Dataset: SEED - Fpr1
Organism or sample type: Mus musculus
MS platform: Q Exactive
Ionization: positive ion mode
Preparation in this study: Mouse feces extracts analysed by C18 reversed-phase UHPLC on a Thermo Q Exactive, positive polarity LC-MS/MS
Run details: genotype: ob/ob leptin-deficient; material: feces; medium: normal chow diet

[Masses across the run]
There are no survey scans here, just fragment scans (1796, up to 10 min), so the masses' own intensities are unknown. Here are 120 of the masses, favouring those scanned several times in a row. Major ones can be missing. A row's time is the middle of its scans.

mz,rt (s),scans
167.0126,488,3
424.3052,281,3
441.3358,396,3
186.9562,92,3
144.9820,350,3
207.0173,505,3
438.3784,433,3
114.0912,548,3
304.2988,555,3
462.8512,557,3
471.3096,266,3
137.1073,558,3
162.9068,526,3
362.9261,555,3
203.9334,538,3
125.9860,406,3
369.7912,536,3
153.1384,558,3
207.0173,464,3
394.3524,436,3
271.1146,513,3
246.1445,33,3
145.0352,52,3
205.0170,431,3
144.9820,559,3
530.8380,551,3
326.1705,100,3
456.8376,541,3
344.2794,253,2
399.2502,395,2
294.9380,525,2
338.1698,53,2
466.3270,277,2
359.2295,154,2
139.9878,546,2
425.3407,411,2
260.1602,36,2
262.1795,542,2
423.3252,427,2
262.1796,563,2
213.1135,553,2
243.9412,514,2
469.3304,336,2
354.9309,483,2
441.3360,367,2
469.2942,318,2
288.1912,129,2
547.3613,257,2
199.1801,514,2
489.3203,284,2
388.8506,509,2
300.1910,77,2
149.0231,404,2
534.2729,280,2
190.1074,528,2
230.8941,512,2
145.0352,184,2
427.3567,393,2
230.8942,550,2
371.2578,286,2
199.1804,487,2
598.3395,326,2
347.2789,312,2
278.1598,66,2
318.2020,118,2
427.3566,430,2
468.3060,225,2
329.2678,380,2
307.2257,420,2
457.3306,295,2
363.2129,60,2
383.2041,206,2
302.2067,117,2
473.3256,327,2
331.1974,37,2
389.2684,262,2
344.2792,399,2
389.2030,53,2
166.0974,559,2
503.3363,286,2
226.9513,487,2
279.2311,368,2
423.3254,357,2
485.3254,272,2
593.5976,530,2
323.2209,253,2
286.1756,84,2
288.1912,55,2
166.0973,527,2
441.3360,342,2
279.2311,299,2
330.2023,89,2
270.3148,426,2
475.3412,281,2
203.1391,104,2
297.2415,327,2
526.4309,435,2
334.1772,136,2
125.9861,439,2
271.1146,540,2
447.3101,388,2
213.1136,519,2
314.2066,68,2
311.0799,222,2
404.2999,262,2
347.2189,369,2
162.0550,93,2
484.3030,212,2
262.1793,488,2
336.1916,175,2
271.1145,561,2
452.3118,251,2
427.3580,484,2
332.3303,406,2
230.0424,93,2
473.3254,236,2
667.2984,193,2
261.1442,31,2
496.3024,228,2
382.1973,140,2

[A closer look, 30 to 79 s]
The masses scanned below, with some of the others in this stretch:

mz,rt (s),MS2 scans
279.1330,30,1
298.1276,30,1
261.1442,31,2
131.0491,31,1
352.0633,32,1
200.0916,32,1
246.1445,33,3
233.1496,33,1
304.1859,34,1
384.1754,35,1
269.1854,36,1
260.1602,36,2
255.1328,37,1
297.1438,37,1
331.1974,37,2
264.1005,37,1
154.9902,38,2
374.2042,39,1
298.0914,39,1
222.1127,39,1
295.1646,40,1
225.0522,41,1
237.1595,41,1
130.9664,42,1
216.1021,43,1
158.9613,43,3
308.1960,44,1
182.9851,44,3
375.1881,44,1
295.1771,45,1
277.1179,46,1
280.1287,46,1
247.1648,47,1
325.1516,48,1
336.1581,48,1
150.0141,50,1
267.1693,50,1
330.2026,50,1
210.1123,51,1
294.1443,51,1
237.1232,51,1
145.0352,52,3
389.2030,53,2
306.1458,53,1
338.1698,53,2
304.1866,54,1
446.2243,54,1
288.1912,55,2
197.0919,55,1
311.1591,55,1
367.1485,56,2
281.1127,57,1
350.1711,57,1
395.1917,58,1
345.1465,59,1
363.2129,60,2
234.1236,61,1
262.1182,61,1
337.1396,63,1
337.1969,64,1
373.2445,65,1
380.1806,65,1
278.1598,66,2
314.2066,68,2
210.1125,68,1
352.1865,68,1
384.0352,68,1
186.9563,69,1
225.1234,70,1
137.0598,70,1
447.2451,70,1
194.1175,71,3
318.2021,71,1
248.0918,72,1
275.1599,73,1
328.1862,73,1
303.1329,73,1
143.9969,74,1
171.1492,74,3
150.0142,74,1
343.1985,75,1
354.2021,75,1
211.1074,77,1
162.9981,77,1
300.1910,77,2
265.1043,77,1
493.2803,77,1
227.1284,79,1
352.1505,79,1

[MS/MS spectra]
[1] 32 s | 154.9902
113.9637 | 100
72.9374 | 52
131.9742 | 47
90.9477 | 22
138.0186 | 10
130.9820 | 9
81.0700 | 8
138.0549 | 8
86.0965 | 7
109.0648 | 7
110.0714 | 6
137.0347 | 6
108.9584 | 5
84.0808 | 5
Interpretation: Likely inorganic or metal-containing ion. Confidence 0.80.

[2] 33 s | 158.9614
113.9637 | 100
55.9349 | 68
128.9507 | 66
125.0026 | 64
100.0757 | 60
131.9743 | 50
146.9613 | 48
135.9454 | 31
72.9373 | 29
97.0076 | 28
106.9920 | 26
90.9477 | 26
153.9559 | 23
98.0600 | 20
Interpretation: Likely salt cluster ion. Confidence 0.97.

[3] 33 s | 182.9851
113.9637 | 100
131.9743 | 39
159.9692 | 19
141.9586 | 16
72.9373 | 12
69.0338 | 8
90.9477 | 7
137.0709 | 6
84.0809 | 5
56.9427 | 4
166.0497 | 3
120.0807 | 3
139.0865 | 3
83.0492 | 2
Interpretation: Likely inorganic or metal-containing ion. Confidence 0.80.

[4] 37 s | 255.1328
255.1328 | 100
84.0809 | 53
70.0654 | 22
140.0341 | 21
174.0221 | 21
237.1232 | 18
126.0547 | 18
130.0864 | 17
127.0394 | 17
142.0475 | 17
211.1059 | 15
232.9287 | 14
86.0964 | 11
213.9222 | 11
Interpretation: Ion formula probably C12H19N2O4+. This scan alone may not settle the call. Confidence 0.73.
Annotated peaks: m/z 70.0654 C4H8N+ | m/z 84.0809 C5H10N+ | m/z 86.0964 C5H12N+ | m/z 126.0547 C6H8NO2+ | m/z 127.0394 C6H7O3+ | m/z 130.0864 C6H12NO2+ | m/z 140.0341 C6H6NO3+ | m/z 237.1232 C12H17N2O3+ (loss of H2O) | m/z 255.1328 C12H19N2O4+ precursor
Possible structures for C12H18N2O4 [M+H]+ (probability): Furosine, NC(CCCCNCC(=O)c1ccco1)C(=O)O, p=0.06 | Pyridosine, Cc1cc(=O)c(O)cn1CCCCC(N)C(=O)O, p=0.04 | something else, p=0.90

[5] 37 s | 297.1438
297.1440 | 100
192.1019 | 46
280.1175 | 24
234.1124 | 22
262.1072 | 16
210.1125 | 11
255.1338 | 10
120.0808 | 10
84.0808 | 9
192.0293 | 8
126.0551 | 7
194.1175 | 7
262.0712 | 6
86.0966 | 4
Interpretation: Ion C14H21N2O5+, likely [M+H]+ of C14H20N2O5; structure open. This scan alone may not settle the call. Confidence 0.70.
Annotated peaks: m/z 84.0808 C5H10N+ | m/z 86.0966 C5H12N+ | m/z 120.0808 C8H10N+ | m/z 126.0551 C6H8NO2+ | m/z 192.1019 C11H14NO2+ | m/z 194.1175 C11H16NO2+ | m/z 210.1125 C11H16NO3+ (loss of C3H5NO2) | m/z 234.1124 C13H16NO3+ (loss of CH5NO2) | m/z 255.1338 C12H19N2O4+ (loss of C2H2O) | m/z 262.1072 C14H16NO4+ (loss of H2O + NH3) | m/z 280.1175 C14H18NO5+ (loss of NH3) | m/z 297.1440 C14H21N2O5+ precursor

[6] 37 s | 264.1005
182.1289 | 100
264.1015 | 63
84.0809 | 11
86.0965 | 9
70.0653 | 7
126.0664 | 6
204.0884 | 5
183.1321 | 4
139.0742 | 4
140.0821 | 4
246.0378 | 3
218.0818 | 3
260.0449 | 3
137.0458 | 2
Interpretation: Fragments with one fitting formula: 86.0965 C5H12N+, 84.0809 C5H10N+, 70.0653 C4H8N+. Tentative formulas, best first: C9H18N3O4S+ 0.10. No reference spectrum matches.

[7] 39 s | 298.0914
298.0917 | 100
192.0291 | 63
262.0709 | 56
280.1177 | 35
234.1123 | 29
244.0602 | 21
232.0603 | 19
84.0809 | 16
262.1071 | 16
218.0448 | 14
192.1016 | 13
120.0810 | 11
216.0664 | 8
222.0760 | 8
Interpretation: Ion C13H16NO7+, likely [M+H]+ of C13H15NO7; structure open. This scan alone may not settle the call. Confidence 0.79.
Annotated peaks: m/z 84.0809 C5H10N+ | m/z 120.0810 C8H10N+ | m/z 192.0291 C9H6NO4+ | m/z 192.1016 C11H14NO2+ | m/z 216.0664 C12H10NO3+ | m/z 218.0448 C11H8NO4+ | m/z 222.0760 C11H12NO4+ (loss of C2H4O3) | m/z 232.0603 C12H10NO4+ | m/z 244.0602 C13H10NO4+ (loss of 3 H2O) | m/z 262.0709 C13H12NO5+ (loss of 2 H2O) | m/z 298.0917 C13H16NO7+ precursor

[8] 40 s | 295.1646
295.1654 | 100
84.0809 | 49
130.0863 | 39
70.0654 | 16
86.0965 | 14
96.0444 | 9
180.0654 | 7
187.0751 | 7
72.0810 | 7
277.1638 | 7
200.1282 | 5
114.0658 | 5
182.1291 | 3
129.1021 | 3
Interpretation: Ion C15H23N2O4+, likely [M+H]+ of C15H22N2O4; structure open. Confidence 0.71.
Annotated peaks: m/z 70.0654 C4H8N+ | m/z 72.0810 C4H10N+ | m/z 84.0809 C5H10N+ | m/z 86.0965 C5H12N+ | m/z 96.0444 C5H6NO+ | m/z 129.1021 C6H13N2O+ | m/z 130.0863 C6H12NO2+ | m/z 180.0654 C9H10NO3+ | m/z 187.0751 C12H11O2+ | m/z 200.1282 C10H18NO3+ (loss of C5H5NO) | m/z 295.1654 C15H23N2O4+ precursor
Possible structures for C15H22N2O4 [M+H]+ (probability): NCCCCC(NC(Cc1ccccc1)C(=O)O)C(=O)O, p=0.50 | CC(O)C(C)C(N)C(=O)NC(Cc1ccccc1)C(=O)O, p=0.06 | something else, p=0.44

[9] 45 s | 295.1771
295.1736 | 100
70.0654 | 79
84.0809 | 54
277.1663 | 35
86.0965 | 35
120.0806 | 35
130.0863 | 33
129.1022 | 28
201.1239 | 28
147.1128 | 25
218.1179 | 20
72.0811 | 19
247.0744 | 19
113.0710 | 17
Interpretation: Neutral losses: H2O to 277.1663. Tentative formulas, best first: C14H23N4O3+ 0.86. The first would be C14H22N4O3 as [M+H]+. Under C14H23N4O3+: fragments: 277.1663 C14H21N4O2+, 218.1179 C13H16NO2+, 201.1239 C9H17N2O3+, 147.1128 C6H15N2O2+, 130.0863 C6H12NO2+, 129.1022 C6H13N2O+, 120.0806 C8H10N+, 113.0710 C5H9N2O+, 86.0965 C5H12N+, 84.0809 C5H10N+, 72.0811 C4H10N+, 70.0654 C4H8N+. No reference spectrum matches.

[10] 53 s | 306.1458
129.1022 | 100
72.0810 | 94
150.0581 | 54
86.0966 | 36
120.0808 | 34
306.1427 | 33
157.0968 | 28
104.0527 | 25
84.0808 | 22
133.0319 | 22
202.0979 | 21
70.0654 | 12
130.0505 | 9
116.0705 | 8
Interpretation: Ion C12H24N3O4S+, likely [M+H]+ of C12H23N3O4S; structure open. Confidence 0.98. Likely class: Carboxylic acids and derivatives.
Annotated peaks: m/z 70.0654 C4H8N+ | m/z 72.0810 C4H10N+ | m/z 84.0808 C5H10N+ | m/z 86.0966 C5H12N+ | m/z 104.0527 C4H10NS+ | m/z 116.0705 C5H10NO2+ | m/z 120.0808 C8H10N+ | m/z 129.1022 C6H13N2O+ | m/z 130.0505 C5H8NO3+ | m/z 133.0319 C5H9O2S+ | m/z 150.0581 C5H12NO2S+ | m/z 157.0968 C7H13N2O2+ | m/z 202.0979 C11H12N3O+
Possible structures for C12H23N3O4S [M+H]+ (probability): Val-Gly-Met, CSCCC(NC(=O)CNC(=O)C(N)C(C)C)C(=O)O, p=0.23 | Gly-Val-Met, CSCCC(NC(=O)C(NC(=O)CN)C(C)C)C(=O)O, p=0.10 | something else, p=0.67

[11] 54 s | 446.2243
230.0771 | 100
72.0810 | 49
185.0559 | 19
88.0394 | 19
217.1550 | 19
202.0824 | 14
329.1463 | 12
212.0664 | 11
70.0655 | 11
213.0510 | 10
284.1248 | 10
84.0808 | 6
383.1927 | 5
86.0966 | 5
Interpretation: Ion C18H32N5O8+, likely [M+H]+ of C18H31N5O8; structure open. Confidence 0.98.
Annotated peaks: m/z 70.0655 C4H8N+ | m/z 72.0810 C4H10N+ | m/z 84.0808 C5H10N+ | m/z 86.0966 C5H12N+ | m/z 88.0394 C3H6NO2+ | m/z 185.0559 C7H9N2O4+ | m/z 202.0824 C7H12N3O4+ | m/z 212.0664 C8H10N3O4+ | m/z 213.0510 C8H9N2O5+ | m/z 217.1550 C10H21N2O3+ | m/z 230.0771 C8H12N3O5+ | m/z 284.1248 C12H18N3O5+ | m/z 329.1463 C13H21N4O6+ | m/z 383.1927 C17H27N4O6+ (loss of CH5NO2)
Possible structures for C18H31N5O8 [M+H]+ (probability): CC(C)C(NC(=O)C(NC(=O)C(CC(N)=O)NC(=O)C(N)CC(=O)O)C(C)C)C(=O)O (in silico), p=0.18 | something else, p=0.82

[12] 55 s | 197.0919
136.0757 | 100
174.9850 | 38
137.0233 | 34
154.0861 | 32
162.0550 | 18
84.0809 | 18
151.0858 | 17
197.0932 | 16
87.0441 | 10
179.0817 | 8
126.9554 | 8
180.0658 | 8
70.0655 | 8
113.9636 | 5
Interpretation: Ion formula C9H13N2O3+; adduct and structure open. Confidence 0.98.
Annotated peaks: m/z 70.0655 C4H8N+ | m/z 84.0809 C5H10N+ | m/z 87.0441 C4H7O2+ | m/z 136.0757 C8H10NO+ (loss of CH3NO2) | m/z 137.0233 C7H5O3+ (loss of C2H8N2) | m/z 151.0858 C8H11N2O+ (loss of CH2O2) | m/z 154.0861 C8H12NO2+ (loss of HNCO) | m/z 162.0550 C9H8NO2+ (loss of H2O + NH3) | m/z 179.0817 C9H11N2O2+ (loss of H2O) | m/z 180.0658 C9H10NO3+ (loss of NH3) | m/z 197.0932 C9H13N2O3+ precursor

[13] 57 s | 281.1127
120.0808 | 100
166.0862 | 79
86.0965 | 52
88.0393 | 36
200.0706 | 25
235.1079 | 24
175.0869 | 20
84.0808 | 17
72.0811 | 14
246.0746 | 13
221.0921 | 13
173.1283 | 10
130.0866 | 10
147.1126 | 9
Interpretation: C13H16N2O5, [M+H]+: Asp-Phe or an isomer (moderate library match). NC(CC(=O)O)C(O)=NC(Cc1ccccc1)C(=O)O.
Annotated peaks: m/z 88.0393 C3H6NO2+ | m/z 120.0808 C8H10N+ | m/z 166.0862 C9H12NO2+ | m/z 175.0869 C10H11N2O+ | m/z 200.0706 C12H10NO2+ | m/z 221.0921 C11H13N2O3+ (loss of C2H4O2) | m/z 235.1079 C12H15N2O3+ (loss of CH2O2) | m/z 246.0746 C13H12NO4+ (loss of H2O + NH3)

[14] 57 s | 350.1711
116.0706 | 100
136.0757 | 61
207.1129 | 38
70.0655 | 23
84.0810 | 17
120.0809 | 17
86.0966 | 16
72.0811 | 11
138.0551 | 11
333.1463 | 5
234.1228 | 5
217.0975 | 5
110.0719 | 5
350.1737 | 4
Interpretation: Tentatively Ala-Tyr-Pro, CC(N)C(=O)NC(Cc1ccc(O)cc1)C(=O)N1CCCC1C(=O)O or a related isomer (C17H23N3O5, [M+H]+). Confidence 0.52. Likely class: Carboxylic acids and derivatives.
Annotated peaks: m/z 70.0655 C4H8N+ | m/z 72.0811 C4H10N+ | m/z 84.0810 C5H10N+ | m/z 86.0966 C5H12N+ | m/z 110.0719 C5H8N3+ | m/z 116.0706 C5H10NO2+ | m/z 120.0809 C8H10N+ | m/z 136.0757 C8H10NO+ | m/z 138.0551 C7H8NO2+ | m/z 207.1129 C11H15N2O2+ | m/z 217.0975 C12H13N2O2+ | m/z 234.1228 C12H16N3O2+ | m/z 333.1463 C17H21N2O5+ (loss of NH3) | m/z 350.1737 C17H24N3O5+ precursor
Possible structures for C17H23N3O5 [M+H]+ (probability): Ala-Tyr-Pro, CC(N)C(=O)NC(Cc1ccc(O)cc1)C(=O)N1CCCC1C(=O)O, p=0.10 | something else, p=0.90

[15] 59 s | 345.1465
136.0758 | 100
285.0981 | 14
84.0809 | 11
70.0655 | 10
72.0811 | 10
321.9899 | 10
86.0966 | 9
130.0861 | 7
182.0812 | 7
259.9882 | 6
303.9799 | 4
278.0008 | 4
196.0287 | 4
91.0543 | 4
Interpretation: Likely Tyr-Tyr, NC(Cc1ccc(O)cc1)C(=O)NC(Cc1ccc(O)cc1)C(=O)O or a close isomer (C18H20N2O5, [M+H]+). Confidence 0.72. Likely class: Carboxylic acids and derivatives.
Annotated peaks: m/z 70.0655 C4H8N+ | m/z 72.0811 C4H10N+ | m/z 84.0809 C5H10N+ | m/z 86.0966 C5H12N+ | m/z 130.0861 C6H12NO2+ | m/z 136.0758 C8H10NO+ | m/z 182.0812 C9H12NO3+ | m/z 285.0981 C16H15NO4+•

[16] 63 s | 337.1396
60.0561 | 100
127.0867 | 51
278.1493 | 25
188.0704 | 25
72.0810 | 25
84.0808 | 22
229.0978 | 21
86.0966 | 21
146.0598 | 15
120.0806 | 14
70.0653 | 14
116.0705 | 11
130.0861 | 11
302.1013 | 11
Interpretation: Tentative formulas, best first: C16H21N2O6+ 0.68. The first would be C16H20N2O6 as [M+H]+. Under C16H21N2O6+: assigned product ions: 302.1013 C16H16NO5+, 229.0978 C13H13N2O2+, 188.0704 C11H10NO2+, 146.0598 C9H8NO+, 130.0861 C6H12NO2+, 127.0867 C6H11N2O+, 120.0806 C8H10N+, 116.0705 C5H10NO2+, 86.0966 C5H12N+, 84.0808 C5H10N+, 72.0810 C4H10N+, 70.0653 C4H8N+. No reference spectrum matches.

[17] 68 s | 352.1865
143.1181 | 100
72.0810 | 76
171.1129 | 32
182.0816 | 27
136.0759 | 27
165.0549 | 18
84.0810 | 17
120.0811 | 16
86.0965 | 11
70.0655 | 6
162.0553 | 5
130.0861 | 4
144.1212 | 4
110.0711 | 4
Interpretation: Tentatively Ala-Val-Tyr, CC(N)C(=O)NC(C(=O)NC(Cc1ccc(O)cc1)C(=O)O)C(C)C or a related isomer (C17H25N3O5, [M+H]+). Confidence 0.50.
Annotated peaks: m/z 70.0655 C4H8N+ | m/z 72.0810 C4H10N+ | m/z 84.0810 C5H10N+ | m/z 86.0965 C5H12N+ | m/z 120.0811 C8H10N+ | m/z 130.0861 C6H12NO2+ | m/z 136.0759 C8H10NO+ | m/z 143.1181 C7H15N2O+ | m/z 162.0553 C9H8NO2+ | m/z 165.0549 C9H9O3+ | m/z 171.1129 C8H15N2O2+ | m/z 182.0816 C9H12NO3+

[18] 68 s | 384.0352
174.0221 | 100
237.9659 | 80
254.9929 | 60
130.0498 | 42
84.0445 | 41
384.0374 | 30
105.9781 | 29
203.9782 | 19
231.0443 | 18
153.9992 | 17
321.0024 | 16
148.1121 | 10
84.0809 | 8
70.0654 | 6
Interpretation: Ion formula probably C11H18N3O6S3+. Confidence 0.69.
Annotated peaks: m/z 70.0654 C4H8N+ | m/z 84.0445 C4H6NO+ | m/z 84.0809 C5H10N+ | m/z 105.9781 C2H4NS2+ | m/z 130.0498 C5H8NO3+ | m/z 148.1121 C10H14N+ | m/z 153.9992 C3H8NO2S2+ | m/z 174.0221 C6H8NO3S+ | m/z 203.9782 C6H6NO3S2+ | m/z 231.0443 C8H11N2O4S+ | m/z 237.9659 C6H8NO3S3+ | m/z 254.9929 C6H11N2O3S3+ | m/z 321.0024 C10H13N2O4S3+ (loss of CH5NO2) | m/z 384.0374 C11H18N3O6S3+ precursor
Possible structures for C11H19N3O7S3 [M+H-H2O]+ (probability): NC(CCC(=O)NC(CSSSCC(N)C(=O)O)C(=O)O)C(=O)O (in silico), p=0.09 | NC(CSSSCC(N)C(=O)NC(CCC(=O)O)C(=O)O)C(=O)O (in silico), p=0.08 | something else, p=0.83

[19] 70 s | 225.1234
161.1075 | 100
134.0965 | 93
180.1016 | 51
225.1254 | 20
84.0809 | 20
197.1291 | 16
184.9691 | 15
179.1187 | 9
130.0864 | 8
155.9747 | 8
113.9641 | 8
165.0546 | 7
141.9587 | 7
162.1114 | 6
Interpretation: Ion C11H17N2O3+, likely [M+H]+ of C11H16N2O3; structure open. Confidence 0.85. Likely class: Carboxylic acids and derivatives.
Annotated peaks: m/z 84.0809 C5H10N+ | m/z 130.0864 C6H12NO2+ (loss of C5H5NO) | m/z 134.0965 C9H12N+ (loss of C2H5NO3) | m/z 161.1075 C10H13N2+ (loss of CH2O2 + H2O) | m/z 165.0546 C9H9O3+ (loss of C2H8N2) | m/z 179.1187 C10H15N2O+ (loss of CH2O2) | m/z 180.1016 C10H14NO2+ (loss of CH3NO) | m/z 197.1291 C10H17N2O2+ (loss of CO) | m/z 225.1254 C11H17N2O3+ precursor
Possible structures for C11H16N2O3 [M+H]+ (probability): 2-amino-6-(2-formylpyrrol-1-yl)hexanoic acid, NC(CCCCn1cccc1C=O)C(=O)O, p=0.52 | something else, p=0.48

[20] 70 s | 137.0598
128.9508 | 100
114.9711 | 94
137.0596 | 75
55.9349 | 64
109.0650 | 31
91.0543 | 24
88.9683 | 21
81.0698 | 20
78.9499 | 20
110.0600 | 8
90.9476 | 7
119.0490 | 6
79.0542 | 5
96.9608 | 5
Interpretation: Ion formula C8H9O2+; adduct and structure open. Much of the strong signal is not assigned to this ion.

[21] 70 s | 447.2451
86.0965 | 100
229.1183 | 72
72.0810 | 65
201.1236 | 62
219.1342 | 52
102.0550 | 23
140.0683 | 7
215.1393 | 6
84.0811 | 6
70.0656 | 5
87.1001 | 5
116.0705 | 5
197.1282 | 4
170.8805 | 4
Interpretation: Ion C19H35N4O8+, likely [M+H]+ of C19H34N4O8; structure open. Confidence 1.00. Likely class: Polypeptides.
Annotated peaks: m/z 70.0656 C4H8N+ | m/z 72.0810 C4H10N+ | m/z 84.0811 C5H10N+ | m/z 86.0965 C5H12N+ | m/z 102.0550 C4H8NO2+ | m/z 116.0705 C5H10NO2+ | m/z 201.1236 C9H17N2O3+ | m/z 215.1393 C10H19N2O3+ | m/z 219.1342 C9H19N2O4+ | m/z 229.1183 C10H17N2O4+
Possible structures for C19H34N4O8 [M+H]+ (probability): CCC(C)C(NC(=O)C(CCC(=O)O)NC(=O)C(N)C(C)C)C(=O)NC(CO)C(=O)O (in silico), p=0.16 | something else, p=0.84

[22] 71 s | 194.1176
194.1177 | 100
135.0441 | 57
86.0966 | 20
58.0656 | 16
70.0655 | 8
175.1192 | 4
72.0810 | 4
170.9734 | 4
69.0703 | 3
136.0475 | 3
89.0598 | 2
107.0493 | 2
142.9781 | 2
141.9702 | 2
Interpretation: [M]+ of C11H16NO2; best candidate, uncertain: (4-carboxyphenyl)methyl-trimethylazanium, C[N+](C)(C)Cc1ccc(C(=O)O)cc1. Confidence 0.52.
Annotated peaks: m/z 58.0656 C3H8N+ | m/z 69.0703 C5H9+ | m/z 70.0655 C4H8N+ | m/z 72.0810 C4H10N+ | m/z 86.0966 C5H12N+ | m/z 135.0441 C8H7O2+ (loss of C3H9N) | m/z 194.1177 C11H16NO2+ precursor
Possible structures for C11H16NO2 [M]+ (probability): (4-carboxyphenyl)methyl-trimethylazanium, C[N+](C)(C)Cc1ccc(C(=O)O)cc1, p=0.52 | (3-carboxyphenyl)methyl-trimethylazanium, C[N+](C)(C)Cc1cccc(C(=O)O)c1, p=0.06 | something else, p=0.42

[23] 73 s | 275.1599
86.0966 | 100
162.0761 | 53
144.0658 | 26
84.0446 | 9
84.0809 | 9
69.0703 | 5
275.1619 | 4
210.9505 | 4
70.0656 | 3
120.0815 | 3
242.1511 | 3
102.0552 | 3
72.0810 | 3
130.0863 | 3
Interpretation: Ion C12H23N2O5+, likely [M+H]+ of C12H22N2O5; structure open. Confidence 0.98. Likely class: Carboxylic acids and derivatives.
Annotated peaks: m/z 69.0703 C5H9+ | m/z 84.0446 C4H6NO+ | m/z 84.0809 C5H10N+ | m/z 86.0966 C5H12N+ | m/z 144.0658 C6H10NO3+ | m/z 162.0761 C6H12NO4+ | m/z 275.1619 C12H23N2O5+ precursor
Possible structures for C12H22N2O5 [M+H]+ (probability): COC(=O)C(CCC(=O)O)NC(=O)C(N)CC(C)C (in silico), p=0.11 | something else, p=0.89

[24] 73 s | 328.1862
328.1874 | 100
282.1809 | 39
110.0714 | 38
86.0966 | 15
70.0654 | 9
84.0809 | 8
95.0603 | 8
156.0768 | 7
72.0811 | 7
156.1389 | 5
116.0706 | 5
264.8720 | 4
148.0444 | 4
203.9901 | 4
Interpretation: Ion C15H26N3O5+, likely [M+H]+ of C15H25N3O5; structure open. Confidence 0.88. Likely class: Carboxylic acids and derivatives.
Annotated peaks: m/z 70.0654 C4H8N+ | m/z 72.0811 C4H10N+ | m/z 84.0809 C5H10N+ | m/z 86.0966 C5H12N+ | m/z 95.0603 C5H7N2+ | m/z 110.0714 C5H8N3+ | m/z 116.0706 C5H10NO2+ | m/z 156.0768 C6H10N3O2+ | m/z 156.1389 C9H18NO+ | m/z 282.1809 C14H24N3O3+ (loss of CH2O2) | m/z 328.1874 C15H26N3O5+ precursor
Possible structures for C15H25N3O5 [M+H]+ (probability): O=C(CCCCCCC(O)CO)NC(Cc1cnc[nH]1)C(=O)O (in silico), p=0.11 | something else, p=0.89

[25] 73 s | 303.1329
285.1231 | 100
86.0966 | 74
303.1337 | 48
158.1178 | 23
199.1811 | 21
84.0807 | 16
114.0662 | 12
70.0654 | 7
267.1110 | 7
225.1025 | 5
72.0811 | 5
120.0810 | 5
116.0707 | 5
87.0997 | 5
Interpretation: Ion C16H19N2O4+; neutral C16H18N2O4, RDBE 9; structure open.
Annotated peaks: m/z 70.0654 C4H8N+ | m/z 72.0811 C4H10N+ | m/z 84.0807 C5H10N+ | m/z 86.0966 C5H12N+ | m/z 116.0707 C5H10NO2+ | m/z 120.0810 C8H10N+ | m/z 225.1025 C14H13N2O+ (loss of C2H6O3) | m/z 285.1231 C16H17N2O3+ (loss of H2O) | m/z 303.1337 C16H19N2O4+ precursor

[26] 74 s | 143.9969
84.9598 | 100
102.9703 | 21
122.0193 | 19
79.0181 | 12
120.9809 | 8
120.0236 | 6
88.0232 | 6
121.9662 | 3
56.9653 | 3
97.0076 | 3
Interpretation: Likely inorganic or metal-containing ion. This scan alone may not settle the call. Confidence 0.74.

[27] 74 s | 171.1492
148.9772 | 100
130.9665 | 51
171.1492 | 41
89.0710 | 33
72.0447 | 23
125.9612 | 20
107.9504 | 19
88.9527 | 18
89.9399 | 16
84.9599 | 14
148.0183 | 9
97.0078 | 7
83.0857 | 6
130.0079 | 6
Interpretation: Ion formula probably C9H19N2O+. Much of the strong signal is not assigned to this ion.

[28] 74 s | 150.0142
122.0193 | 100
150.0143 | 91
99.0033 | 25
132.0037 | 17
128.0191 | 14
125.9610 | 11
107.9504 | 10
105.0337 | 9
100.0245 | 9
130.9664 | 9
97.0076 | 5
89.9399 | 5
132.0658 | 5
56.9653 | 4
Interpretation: Neutral losses: H2O to 132.0037, CO to 122.0193. Formula: undetermined. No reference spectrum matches.

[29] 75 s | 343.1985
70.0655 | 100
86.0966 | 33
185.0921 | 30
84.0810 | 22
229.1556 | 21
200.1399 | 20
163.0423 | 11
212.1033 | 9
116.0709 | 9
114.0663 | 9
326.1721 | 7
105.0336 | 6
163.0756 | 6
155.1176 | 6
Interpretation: Ion C15H27N4O5+, likely [M+H]+ of C15H26N4O5; structure open. Confidence 0.93.
Annotated peaks: m/z 70.0655 C4H8N+ | m/z 84.0810 C5H10N+ | m/z 86.0966 C5H12N+ | m/z 105.0336 C7H5O+ | m/z 114.0663 C4H8N3O+ | m/z 116.0709 C5H10NO2+ | m/z 155.1176 C8H15N2O+ | m/z 163.0756 C10H11O2+ | m/z 185.0921 C8H13N2O3+ | m/z 200.1399 C9H18N3O2+ | m/z 212.1033 C9H14N3O3+ | m/z 229.1556 C11H21N2O3+ | m/z 326.1721 C15H24N3O5+ (loss of NH3)

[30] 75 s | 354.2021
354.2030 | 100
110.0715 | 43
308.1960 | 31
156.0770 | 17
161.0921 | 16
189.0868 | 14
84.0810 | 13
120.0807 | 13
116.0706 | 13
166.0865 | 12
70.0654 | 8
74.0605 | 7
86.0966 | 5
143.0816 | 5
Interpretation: Ion C17H28N3O5+, likely [M+H]+ of C17H27N3O5; structure open. Confidence 0.74.
Annotated peaks: m/z 70.0654 C4H8N+ | m/z 74.0605 C3H8NO+ | m/z 84.0810 C5H10N+ | m/z 86.0966 C5H12N+ | m/z 110.0715 C5H8N3+ | m/z 116.0706 C5H10NO2+ | m/z 120.0807 C8H10N+ | m/z 143.0816 C6H11N2O2+ | m/z 156.0770 C6H10N3O2+ | m/z 161.0921 C6H13N2O3+ | m/z 166.0865 C9H12NO2+ | m/z 189.0868 C7H13N2O4+ | m/z 308.1960 C16H26N3O3+ (loss of CH2O2) | m/z 354.2030 C17H28N3O5+ precursor

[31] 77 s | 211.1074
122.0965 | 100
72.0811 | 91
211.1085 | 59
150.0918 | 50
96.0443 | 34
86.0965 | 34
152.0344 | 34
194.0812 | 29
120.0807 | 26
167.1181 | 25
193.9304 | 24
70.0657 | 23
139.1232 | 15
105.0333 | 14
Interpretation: Ion C10H15N2O3+, likely [M+H]+ of C10H14N2O3; structure open. Confidence 0.88.
Annotated peaks: m/z 70.0657 C4H8N+ | m/z 72.0811 C4H10N+ | m/z 86.0965 C5H12N+ | m/z 96.0443 C5H6NO+ | m/z 105.0333 C7H5O+ | m/z 120.0807 C8H10N+ (loss of C2H5NO3) | m/z 122.0965 C8H12N+ (loss of C2H3NO3) | m/z 139.1232 C8H15N2+ (loss of C2O3) | m/z 150.0918 C9H12NO+ (loss of CH3NO2) | m/z 152.0344 C7H6NO3+ (loss of C3H9N) | m/z 167.1181 C9H15N2O+ (loss of CO2) | m/z 194.0812 C10H12NO3+ (loss of NH3) | m/z 211.1085 C10H15N2O3+ precursor
Possible structures for C10H14N2O3 [M+H]+ (probability): NCCCCn1c(C=O)ccc1C(=O)O (in silico), p=0.12 | something else, p=0.88

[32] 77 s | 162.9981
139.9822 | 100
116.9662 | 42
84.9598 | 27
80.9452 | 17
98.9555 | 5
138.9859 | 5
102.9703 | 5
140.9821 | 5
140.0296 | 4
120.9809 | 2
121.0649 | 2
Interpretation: Likely inorganic or metal-containing ion. Confidence 0.80.

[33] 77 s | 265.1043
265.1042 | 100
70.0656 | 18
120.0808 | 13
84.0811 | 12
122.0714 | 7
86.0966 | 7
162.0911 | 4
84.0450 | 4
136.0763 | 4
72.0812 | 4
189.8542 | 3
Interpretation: Fragments with one fitting formula: 120.0808 C8H10N+, 86.0966 C5H12N+, 84.0450 C4H6NO+, 72.0812 C4H10N+, 70.0656 C4H8N+. Possible markers: 120.0808 (phenylalanine immonium), 86.0966 (leucine or isoleucine immonium), 84.0450 (glutamate or glutamine fragment). Formula: undetermined. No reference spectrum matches.

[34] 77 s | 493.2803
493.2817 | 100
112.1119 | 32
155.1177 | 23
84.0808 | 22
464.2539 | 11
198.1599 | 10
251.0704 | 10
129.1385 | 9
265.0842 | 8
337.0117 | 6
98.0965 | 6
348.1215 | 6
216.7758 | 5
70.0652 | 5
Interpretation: Tentatively O=C1C2c3cc(ccc3OC2c2ccc(O)cc2)C2CC(O)=NCCCN1CCCCNCCCN2 or a related isomer (C28H36N4O4, [M+H]+). Confidence 0.52. Likely class: 2-arylbenzofuran flavonoids.
Annotated peaks: m/z 70.0652 C4H8N+ | m/z 84.0808 C5H10N+ | m/z 98.0965 C6H12N+ | m/z 112.1119 C7H14N+ | m/z 129.1385 C7H17N2+ | m/z 155.1177 C8H15N2O+ | m/z 198.1599 C10H20N3O+ | m/z 251.0704 C16H11O3+ | m/z 265.0842 C15H11N3O2+• | m/z 464.2539 C27H34N3O4+ (loss of CH3N) | m/z 493.2817 C28H37N4O4+ precursor
Possible structures for C28H36N4O4 [M+H]+ (probability): O=C1C2c3cc(ccc3OC2c2ccc(O)cc2)C2CC(O)=NCCCN1CCCCNCCCN2, p=0.36 | O=C1CC2NCCCNCCCCN(CCCN1)C(=O)C1c3c(cccc32)OC1c1ccc(O)cc1, p=0.12 | O=C1CC2NCCCNCCCCN(CCCN1)C(=O)C=Cc1ccc(O)c(c1)Oc1ccc2cc1, p=0.09 | O=C1CC2NCCCCNCCCN(CCCN1)C(=O)C1c3cc2ccc3OC1c1ccc(O)cc1, p=0.06 | something else, p=0.37

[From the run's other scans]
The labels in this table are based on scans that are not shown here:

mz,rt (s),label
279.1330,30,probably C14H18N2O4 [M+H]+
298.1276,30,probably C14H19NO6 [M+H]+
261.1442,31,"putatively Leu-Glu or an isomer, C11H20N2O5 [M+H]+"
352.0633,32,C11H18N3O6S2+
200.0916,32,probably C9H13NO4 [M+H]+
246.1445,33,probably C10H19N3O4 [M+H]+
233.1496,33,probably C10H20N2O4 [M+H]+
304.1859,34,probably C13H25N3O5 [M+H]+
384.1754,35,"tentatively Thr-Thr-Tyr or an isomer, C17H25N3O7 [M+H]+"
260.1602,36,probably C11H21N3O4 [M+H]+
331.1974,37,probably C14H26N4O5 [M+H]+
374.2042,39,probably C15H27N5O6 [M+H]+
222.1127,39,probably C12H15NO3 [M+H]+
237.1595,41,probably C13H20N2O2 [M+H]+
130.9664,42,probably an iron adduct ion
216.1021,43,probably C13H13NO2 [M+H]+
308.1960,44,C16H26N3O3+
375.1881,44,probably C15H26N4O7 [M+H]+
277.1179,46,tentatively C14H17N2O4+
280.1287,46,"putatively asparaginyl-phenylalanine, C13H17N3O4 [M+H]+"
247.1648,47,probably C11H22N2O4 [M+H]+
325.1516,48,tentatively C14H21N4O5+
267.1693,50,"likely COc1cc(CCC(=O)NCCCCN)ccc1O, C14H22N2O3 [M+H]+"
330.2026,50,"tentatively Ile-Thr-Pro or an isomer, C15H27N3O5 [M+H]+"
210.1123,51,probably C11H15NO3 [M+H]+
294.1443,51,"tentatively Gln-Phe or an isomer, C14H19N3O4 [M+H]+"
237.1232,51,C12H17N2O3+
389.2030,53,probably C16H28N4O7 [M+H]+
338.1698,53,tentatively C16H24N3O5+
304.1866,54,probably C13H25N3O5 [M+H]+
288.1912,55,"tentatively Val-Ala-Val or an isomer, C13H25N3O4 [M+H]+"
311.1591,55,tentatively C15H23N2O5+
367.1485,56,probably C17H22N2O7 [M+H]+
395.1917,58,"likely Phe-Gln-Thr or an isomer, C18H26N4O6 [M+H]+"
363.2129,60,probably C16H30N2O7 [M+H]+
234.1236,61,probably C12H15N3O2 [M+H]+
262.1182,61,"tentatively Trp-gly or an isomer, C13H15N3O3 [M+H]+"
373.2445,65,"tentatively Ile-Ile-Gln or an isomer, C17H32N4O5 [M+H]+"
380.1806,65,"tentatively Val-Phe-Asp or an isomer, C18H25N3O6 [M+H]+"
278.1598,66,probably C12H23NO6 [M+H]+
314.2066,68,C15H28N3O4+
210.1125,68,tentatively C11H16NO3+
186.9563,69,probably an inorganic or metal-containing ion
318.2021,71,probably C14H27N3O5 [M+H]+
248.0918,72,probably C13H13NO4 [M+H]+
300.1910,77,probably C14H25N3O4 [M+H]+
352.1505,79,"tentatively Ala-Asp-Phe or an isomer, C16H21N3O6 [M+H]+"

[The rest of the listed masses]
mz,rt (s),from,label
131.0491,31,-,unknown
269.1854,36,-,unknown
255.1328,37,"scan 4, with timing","tentatively C12H19N2O4+, though it may just be [M+Na]+ of the molecule that gives 233.1496 (C10H20N2O4)"
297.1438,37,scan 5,probably C14H20N2O5 [M+H]+
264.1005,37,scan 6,unknown
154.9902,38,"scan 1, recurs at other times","probably an inorganic or metal-containing ion (perhaps background, or a peak's tail)"
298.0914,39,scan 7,probably C13H15NO7 [M+H]+
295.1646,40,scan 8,probably C15H22N2O4 [M+H]+
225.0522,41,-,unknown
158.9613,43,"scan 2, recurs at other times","probably a salt cluster ion (perhaps background, or a peak's tail)"
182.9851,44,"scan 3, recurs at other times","probably an inorganic or metal-containing ion (perhaps background, or a peak's tail)"
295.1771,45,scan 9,unknown
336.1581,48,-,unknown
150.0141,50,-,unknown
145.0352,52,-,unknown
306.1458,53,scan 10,probably C12H23N3O4S [M+H]+
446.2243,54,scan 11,probably C18H31N5O8 [M+H]+
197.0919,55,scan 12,C9H13N2O3+
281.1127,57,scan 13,"tentatively Asp-Phe or an isomer, C13H16N2O5 [M+H]+"
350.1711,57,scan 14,"tentatively Ala-Tyr-Pro or an isomer, C17H23N3O5 [M+H]+"
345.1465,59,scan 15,"likely Tyr-Tyr or an isomer, C18H20N2O5 [M+H]+"
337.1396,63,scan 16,unknown
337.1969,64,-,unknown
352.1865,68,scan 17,"tentatively Ala-Val-Tyr or an isomer, C17H25N3O5 [M+H]+"
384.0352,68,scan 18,tentatively C11H18N3O6S3+
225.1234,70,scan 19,probably C11H16N2O3 [M+H]+
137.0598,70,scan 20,probably C8H9O2+ (the spectrum may be mixed)
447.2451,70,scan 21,probably C19H34N4O8 [M+H]+
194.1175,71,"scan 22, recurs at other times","tentatively (4-carboxyphenyl)methyl-trimethylazanium, C11H16NO2 [M]+, usually a lab contaminant (perhaps background, or a peak's tail)"
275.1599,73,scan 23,probably C12H22N2O5 [M+H]+
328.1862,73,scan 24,probably C15H25N3O5 [M+H]+
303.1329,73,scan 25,C16H19N2O4+
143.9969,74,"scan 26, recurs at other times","probably an inorganic or metal-containing ion (perhaps background, or a peak's tail)"
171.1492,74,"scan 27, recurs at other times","tentatively C9H19N2O+ (the spectrum may be mixed) (perhaps background, or a peak's tail)"
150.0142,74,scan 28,unknown
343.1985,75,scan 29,probably C15H26N4O5 [M+H]+
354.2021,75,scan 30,probably C17H27N3O5 [M+H]+
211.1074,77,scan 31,probably C10H14N2O3 [M+H]+
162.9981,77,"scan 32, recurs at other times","probably an inorganic or metal-containing ion (perhaps background, or a peak's tail)"
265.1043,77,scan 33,unknown
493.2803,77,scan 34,"tentatively O=C1C2c3cc(ccc3OC2c2ccc(O)cc2)C2CC(O)=NCCCN1CCCCNCCCN2 or an isomer, C28H36N4O4 [M+H]+"
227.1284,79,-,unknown